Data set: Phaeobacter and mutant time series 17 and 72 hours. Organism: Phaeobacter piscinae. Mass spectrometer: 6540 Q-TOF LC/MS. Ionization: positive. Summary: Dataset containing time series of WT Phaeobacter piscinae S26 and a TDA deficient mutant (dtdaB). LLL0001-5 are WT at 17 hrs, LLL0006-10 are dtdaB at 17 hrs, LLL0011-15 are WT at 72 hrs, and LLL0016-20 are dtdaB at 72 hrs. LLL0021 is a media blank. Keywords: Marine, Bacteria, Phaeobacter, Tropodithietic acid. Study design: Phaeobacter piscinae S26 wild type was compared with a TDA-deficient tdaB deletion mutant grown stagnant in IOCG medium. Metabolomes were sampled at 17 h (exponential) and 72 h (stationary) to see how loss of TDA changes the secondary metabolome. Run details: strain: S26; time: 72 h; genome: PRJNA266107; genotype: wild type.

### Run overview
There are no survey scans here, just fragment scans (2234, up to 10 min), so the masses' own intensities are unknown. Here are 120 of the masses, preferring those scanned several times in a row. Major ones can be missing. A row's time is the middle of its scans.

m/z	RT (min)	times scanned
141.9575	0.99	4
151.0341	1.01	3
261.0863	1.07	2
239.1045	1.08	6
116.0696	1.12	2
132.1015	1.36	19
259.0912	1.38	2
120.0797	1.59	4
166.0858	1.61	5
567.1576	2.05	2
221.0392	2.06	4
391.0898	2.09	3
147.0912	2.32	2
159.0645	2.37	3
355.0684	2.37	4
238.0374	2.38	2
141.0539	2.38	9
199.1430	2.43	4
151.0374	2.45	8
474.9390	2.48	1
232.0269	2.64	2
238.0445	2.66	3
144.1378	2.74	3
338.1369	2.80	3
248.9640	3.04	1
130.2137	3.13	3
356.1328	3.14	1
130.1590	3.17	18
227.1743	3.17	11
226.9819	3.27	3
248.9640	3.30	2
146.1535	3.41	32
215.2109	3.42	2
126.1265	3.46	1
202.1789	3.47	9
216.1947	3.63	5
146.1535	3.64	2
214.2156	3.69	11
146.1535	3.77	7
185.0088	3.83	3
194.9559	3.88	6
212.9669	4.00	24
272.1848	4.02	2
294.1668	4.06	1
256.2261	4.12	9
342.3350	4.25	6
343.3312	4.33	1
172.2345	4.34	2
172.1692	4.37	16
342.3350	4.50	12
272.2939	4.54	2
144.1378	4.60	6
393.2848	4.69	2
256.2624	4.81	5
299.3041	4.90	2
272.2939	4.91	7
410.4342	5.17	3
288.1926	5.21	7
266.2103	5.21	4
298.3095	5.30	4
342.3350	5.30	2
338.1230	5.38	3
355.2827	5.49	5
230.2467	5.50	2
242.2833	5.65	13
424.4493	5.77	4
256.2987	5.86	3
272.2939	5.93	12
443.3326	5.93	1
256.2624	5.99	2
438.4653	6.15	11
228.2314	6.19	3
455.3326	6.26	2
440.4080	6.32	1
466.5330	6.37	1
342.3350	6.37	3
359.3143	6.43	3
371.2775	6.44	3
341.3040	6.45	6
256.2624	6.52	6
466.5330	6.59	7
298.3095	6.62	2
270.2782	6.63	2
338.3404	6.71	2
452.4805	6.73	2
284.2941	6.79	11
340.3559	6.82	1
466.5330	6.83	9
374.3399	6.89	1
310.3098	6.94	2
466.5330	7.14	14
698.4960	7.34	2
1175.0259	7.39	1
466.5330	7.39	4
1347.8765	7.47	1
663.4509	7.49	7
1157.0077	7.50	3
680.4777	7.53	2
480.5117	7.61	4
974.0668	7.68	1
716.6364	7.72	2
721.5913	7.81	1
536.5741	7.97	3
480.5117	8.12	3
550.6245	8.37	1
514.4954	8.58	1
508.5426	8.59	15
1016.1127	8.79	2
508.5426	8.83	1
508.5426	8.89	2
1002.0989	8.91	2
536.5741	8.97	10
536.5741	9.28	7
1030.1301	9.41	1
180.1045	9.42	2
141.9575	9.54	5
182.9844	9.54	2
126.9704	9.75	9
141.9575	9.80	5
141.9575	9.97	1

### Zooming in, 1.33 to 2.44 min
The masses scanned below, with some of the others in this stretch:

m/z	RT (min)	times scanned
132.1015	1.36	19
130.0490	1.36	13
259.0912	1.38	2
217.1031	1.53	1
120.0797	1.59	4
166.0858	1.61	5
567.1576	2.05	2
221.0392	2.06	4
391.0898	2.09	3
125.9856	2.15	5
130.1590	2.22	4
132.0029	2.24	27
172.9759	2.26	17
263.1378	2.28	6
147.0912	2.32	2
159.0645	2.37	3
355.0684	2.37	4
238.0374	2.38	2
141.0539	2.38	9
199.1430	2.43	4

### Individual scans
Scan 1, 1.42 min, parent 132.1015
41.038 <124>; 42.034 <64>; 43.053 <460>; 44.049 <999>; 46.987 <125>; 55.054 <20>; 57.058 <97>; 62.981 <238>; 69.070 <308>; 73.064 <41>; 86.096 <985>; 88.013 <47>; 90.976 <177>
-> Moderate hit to Leucine, CC(C)CC(N)C(=O)O; C6H13NO2 as [M+H]+. The formula is firmer than the structure. Could also be Isoleucine (CCC(C)C(N)C(=O)O). Belongs to Organic acids and derivatives / Carboxylic acids and derivatives.
Annotated peaks:
86.096 C5H12N+ (loss of CH2O2)
73.064 C4H9O+ (loss of C2H5NO)
69.070 C5H9+ (loss of CH5NO2)
44.049 C2H6N+ (loss of C4H8O2)
43.053 C3H7+ (loss of C3H7NO2)
41.038 C3H5+ (loss of C3H9NO2)

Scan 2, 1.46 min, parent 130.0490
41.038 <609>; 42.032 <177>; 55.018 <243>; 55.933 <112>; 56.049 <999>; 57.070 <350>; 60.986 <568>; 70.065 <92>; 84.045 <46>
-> Likely formula C5H7NO3 ([M+H]+, ion C5H8NO3+). Confidence 0.97. Class: Carboxylic acids and derivatives.
Annotated peaks:
84.045 C4H6NO+ (loss of CH2O2)
56.049 C3H6N+ (loss of C2H2O3)
55.018 C3H3O+ (loss of C2H5NO2)
41.038 C3H5+ (loss of C2H3NO3)
Structure candidates, most likely first:
Pyroglutamic acid, O=C1CCC(C(=O)O)N1 as [M+H]+ (48%)
glutamic acid, NC(CCC(=O)O)C(=O)O as [M+H-H2O]+ (13%)
2-amino-3-oxopent-4-enoic acid, C=CC(=O)C(N)C(=O)O as [M+H]+ (3%)
something else (36%)

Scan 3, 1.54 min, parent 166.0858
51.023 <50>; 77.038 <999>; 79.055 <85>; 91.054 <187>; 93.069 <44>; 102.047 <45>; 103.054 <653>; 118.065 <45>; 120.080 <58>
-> [M+H]+, C9H11NO2, NC(Cc1ccccc1)C(=O)O, Phenylalanine [level 2]. Belongs to Organic acids and derivatives / Carboxylic acids and derivatives.
Annotated peaks:
120.080 C8H10N+ phenylalanine immonium
118.065 C8H8N+ (loss of CH4O2)
103.054 C8H7+ (loss of CH5NO2)
91.054 C7H7+ benzyl/tropylium
79.055 C6H7+ (loss of C3H5NO2)
77.038 C6H5+ phenyl
51.023 C4H3+

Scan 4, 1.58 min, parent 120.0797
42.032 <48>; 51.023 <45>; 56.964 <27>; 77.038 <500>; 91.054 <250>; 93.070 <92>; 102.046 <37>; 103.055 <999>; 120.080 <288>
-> The ion is C8H10N+. Confidence 1.00.
Annotated peaks:
120.080 C8H10N+ (precursor)
103.055 C8H7+ (loss of NH3)
93.070 C7H9+ (loss of HCN)
91.054 C7H7+ (loss of CH3N)
77.038 C6H5+ (loss of C2H5N)
51.023 C4H3+ (loss of C4H7N)

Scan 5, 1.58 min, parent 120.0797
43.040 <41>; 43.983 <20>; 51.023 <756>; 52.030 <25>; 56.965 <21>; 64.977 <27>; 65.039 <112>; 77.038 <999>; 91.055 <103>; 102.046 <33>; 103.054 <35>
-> The ion is C8H10N+. Confidence 1.00. Class: Benzene and substituted derivatives.
Annotated peaks:
91.055 C7H7+ (loss of CH3N)
77.038 C6H5+ (loss of C2H5N)
65.039 C5H5+ (loss of C3H5N)
51.023 C4H3+ (loss of C4H7N)

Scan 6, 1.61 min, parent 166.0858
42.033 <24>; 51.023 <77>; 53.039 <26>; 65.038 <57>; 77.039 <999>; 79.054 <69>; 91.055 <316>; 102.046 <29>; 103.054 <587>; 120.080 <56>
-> [M+H]+, C9H11NO2, NC(Cc1ccccc1)C(=O)O, Phenylalanine [level 2]. Compound class: Carboxylic acids and derivatives.
Annotated peaks:
120.080 C8H10N+ phenylalanine immonium
103.054 C8H7+ (loss of CH5NO2)
91.055 C7H7+ benzyl/tropylium
79.054 C6H7+ (loss of C3H5NO2)
77.039 C6H5+ phenyl
65.038 C5H5+
51.023 C4H3+
42.033 C2H4N+

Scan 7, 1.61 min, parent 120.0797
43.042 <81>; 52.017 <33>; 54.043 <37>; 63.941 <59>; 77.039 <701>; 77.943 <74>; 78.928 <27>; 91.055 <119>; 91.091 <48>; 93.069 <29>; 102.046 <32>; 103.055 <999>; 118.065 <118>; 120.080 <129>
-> The ion is C8H10N+. Confidence 0.92.
Annotated peaks:
120.080 C8H10N+ (precursor)
103.055 C8H7+ (loss of NH3)
91.055 C7H7+ (loss of CH3N)
77.039 C6H5+ (loss of C2H5N)

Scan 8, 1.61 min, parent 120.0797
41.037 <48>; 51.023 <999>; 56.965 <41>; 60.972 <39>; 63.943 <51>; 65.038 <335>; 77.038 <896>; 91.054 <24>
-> The ion is C8H10N+. Confidence 0.92. Class: Benzene and substituted derivatives.
Annotated peaks:
77.038 C6H5+ (loss of C2H5N)
65.038 C5H5+ (loss of C3H5N)
51.023 C4H3+ (loss of C4H7N)

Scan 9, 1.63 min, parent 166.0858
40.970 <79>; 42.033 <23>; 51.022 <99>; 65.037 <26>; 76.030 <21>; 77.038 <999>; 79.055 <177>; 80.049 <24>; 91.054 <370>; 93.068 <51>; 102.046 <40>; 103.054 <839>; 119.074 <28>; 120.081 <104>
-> Neutral formula C9H11NO2 ([M+H]+); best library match Phenylalanine, SMILES O=C(O)C(N)Cc1ccccc1. (Organic acids and derivatives / Carboxylic acids and derivatives).
Annotated peaks:
120.081 C8H10N+ phenylalanine immonium
103.054 C8H7+ (loss of CH5NO2)
91.054 C7H7+ benzyl/tropylium
79.055 C6H7+ (loss of C3H5NO2)
77.038 C6H5+ phenyl
65.037 C5H5+
51.022 C4H3+
42.033 C2H4N+

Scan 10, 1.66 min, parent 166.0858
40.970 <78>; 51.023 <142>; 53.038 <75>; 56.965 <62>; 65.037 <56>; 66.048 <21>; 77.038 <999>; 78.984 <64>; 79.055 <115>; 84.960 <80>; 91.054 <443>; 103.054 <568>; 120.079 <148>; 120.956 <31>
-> Level 2: Phenylalanine | C9H11NO2 | [M+H]+ | NC(Cc1ccccc1)C(=O)O. (Organic acids and derivatives / Carboxylic acids and derivatives).
Annotated peaks:
103.054 C8H7+ (loss of CH5NO2)
91.054 C7H7+ benzyl/tropylium
79.055 C6H7+ (loss of C3H5NO2)
77.038 C6H5+ phenyl
65.037 C5H5+
51.023 C4H3+

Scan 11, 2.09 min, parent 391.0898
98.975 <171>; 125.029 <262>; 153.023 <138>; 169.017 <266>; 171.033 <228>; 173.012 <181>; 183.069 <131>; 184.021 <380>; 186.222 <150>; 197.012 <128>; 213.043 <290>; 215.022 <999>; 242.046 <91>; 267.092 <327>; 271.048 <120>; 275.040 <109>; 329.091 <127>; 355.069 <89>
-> Formula candidates: C12H25O10P2+, score 0.12. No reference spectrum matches.

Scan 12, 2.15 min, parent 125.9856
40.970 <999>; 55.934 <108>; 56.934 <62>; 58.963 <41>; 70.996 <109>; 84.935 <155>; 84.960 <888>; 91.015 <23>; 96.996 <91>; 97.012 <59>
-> Likely inorganic or metal-containing ion. Confidence 0.80.

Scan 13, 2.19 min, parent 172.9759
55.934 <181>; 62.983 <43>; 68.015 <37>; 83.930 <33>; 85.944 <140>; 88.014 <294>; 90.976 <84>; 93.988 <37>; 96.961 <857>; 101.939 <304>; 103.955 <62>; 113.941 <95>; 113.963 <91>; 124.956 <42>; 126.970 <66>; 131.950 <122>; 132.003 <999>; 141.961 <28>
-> Likely inorganic or metal-containing ion. Confidence 0.80.

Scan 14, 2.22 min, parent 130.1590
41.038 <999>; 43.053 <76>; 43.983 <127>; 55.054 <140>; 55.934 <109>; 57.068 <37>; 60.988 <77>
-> The ion is C8H20N+. Confidence 1.00. Class: Organonitrogen compounds.
Annotated peaks:
55.054 C4H7+
43.053 C3H7+ (loss of C5H13N)
41.038 C3H5+

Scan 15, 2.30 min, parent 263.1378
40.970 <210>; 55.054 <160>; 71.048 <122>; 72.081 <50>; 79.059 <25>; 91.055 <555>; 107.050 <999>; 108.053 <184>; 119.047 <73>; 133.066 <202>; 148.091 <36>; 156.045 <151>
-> Best ion formula, uncertain: C14H19N2O3+. Confidence 0.72.
Annotated peaks:
133.066 C9H9O+
107.050 C7H7O+
91.055 C7H7+
72.081 C4H10N+
71.048 C4H7O+
55.054 C4H7+

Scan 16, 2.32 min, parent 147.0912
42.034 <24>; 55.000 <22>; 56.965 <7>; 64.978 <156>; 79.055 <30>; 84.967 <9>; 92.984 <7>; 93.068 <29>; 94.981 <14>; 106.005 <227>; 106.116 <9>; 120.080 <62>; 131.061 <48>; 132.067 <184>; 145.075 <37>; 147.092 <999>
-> The ion is C9H11N2+.

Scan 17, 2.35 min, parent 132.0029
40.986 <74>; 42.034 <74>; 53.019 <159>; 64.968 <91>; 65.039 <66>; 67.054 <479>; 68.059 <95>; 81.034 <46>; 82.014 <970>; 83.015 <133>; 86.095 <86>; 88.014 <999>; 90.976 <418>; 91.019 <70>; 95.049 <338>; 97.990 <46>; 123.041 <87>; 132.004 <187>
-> Probably not a sample metabolite as such: salt cluster ion, C3H4NO2Na2+. A better scan would help confirm this. Confidence 0.95.

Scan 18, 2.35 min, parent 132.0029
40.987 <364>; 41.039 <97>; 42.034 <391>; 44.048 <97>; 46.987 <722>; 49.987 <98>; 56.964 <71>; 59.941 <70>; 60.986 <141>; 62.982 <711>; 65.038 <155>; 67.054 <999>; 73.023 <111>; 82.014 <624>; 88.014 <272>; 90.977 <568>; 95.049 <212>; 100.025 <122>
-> Probably not a sample metabolite as such: salt cluster ion, C3H4NO2Na2+. A better scan would help confirm this. Confidence 0.95.

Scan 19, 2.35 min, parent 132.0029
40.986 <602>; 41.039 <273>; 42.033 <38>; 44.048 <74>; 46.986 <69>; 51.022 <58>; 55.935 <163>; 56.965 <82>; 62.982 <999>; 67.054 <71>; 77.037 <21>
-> Likely inorganic or metal-containing ion. Confidence 0.80.

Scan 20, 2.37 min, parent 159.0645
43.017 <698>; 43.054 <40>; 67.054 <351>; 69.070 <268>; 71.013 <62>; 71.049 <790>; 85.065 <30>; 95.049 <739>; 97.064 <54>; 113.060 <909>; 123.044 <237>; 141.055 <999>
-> Likely formula C7H10O4 ([M+H]+, ion C7H11O4+). Confidence 0.95.
Annotated peaks:
141.055 C7H9O3+ (loss of H2O)
123.044 C7H7O2+ (loss of 2 H2O)
113.060 C6H9O2+ (loss of CH2O2)
97.064 C6H9O+ (loss of CH2O3)
95.049 C6H7O+ (loss of CH2O2 + H2O)
71.049 C4H7O+ (loss of C3H4O3)
71.013 C3H3O2+ (loss of C4H8O2)
69.070 C5H9+ (loss of C2H2O4)
67.054 C5H7+ (loss of C2H4O4)
43.017 C2H3O+

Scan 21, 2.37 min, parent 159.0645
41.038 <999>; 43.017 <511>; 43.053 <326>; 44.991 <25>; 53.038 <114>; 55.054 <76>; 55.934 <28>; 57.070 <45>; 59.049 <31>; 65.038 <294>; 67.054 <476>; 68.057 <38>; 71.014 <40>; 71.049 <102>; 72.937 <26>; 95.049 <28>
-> The ion is C7H11O4+. Confidence 1.00.
Annotated peaks:
71.049 C4H7O+ (loss of C3H4O3)
67.054 C5H7+ (loss of C2H4O4)
65.038 C5H5+ (loss of C2H6O4)
57.070 C4H9+
55.054 C4H7+
53.038 C4H5+
43.053 C3H7+
43.017 C2H3O+
41.038 C3H5+

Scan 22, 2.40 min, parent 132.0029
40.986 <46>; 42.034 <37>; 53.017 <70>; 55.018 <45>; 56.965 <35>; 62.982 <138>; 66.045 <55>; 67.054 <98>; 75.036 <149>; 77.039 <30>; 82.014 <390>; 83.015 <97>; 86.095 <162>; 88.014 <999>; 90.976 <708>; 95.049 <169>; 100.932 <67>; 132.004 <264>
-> Probably not a sample metabolite as such: salt cluster ion, C3H4NO2Na2+. A better scan would help confirm this. Confidence 0.95.

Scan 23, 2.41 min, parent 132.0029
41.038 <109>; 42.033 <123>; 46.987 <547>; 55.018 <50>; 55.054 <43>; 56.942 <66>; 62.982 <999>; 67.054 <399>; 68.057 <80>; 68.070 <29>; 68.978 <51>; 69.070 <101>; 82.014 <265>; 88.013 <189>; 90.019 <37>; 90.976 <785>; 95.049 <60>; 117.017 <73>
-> Probably not a sample metabolite as such: salt cluster ion, C3H4NO2Na2+. A better scan would help confirm this. Confidence 0.95.

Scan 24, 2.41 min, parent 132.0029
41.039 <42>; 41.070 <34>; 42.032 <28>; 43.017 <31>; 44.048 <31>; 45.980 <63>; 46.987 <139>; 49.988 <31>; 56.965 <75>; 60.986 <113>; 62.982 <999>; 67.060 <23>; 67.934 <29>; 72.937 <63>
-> Likely inorganic or metal-containing ion. Confidence 0.80.

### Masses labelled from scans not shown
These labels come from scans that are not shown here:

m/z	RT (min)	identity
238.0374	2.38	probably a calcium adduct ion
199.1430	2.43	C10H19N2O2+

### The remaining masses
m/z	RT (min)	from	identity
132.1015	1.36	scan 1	tentatively Leucine or an isomer, C6H13NO2 [M+H]+
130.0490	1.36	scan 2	probably C5H7NO3 [M+H]+
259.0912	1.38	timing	probably [2M+H]+ of the molecule that gives 130.0490 (C5H7NO3)
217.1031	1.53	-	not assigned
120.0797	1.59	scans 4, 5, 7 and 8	C8H10N+
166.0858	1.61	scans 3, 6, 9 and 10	putatively Phenylalanine, C9H11NO2 [M+H]+
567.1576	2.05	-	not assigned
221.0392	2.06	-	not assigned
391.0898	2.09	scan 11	not assigned
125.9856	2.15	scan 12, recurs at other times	probably an inorganic or metal-containing ion (perhaps background, or a peak's tail)
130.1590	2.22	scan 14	C8H20N+
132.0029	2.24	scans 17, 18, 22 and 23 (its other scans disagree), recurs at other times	probably a salt cluster ion (perhaps background, or a peak's tail)
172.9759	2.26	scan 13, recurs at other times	probably an inorganic or metal-containing ion (perhaps background, or a peak's tail)
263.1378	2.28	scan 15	tentatively C14H19N2O3+
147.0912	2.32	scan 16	probably C9H11N2+
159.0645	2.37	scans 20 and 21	probably C7H10O4 [M+H]+
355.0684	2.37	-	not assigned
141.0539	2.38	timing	probably [M+H-H2O]+ of the molecule that gives 159.0645 (C7H10O4)

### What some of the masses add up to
- At 1.36 min, 2 masses probably come from one molecule, C5H7NO3: 130.0490 [M+H]+ and 259.0912 [2M+H]+.
- At 2.37 min, 2 masses probably come from one molecule, C7H10O4: 159.0645 [M+H]+ and 141.0539 [M+H-H2O]+.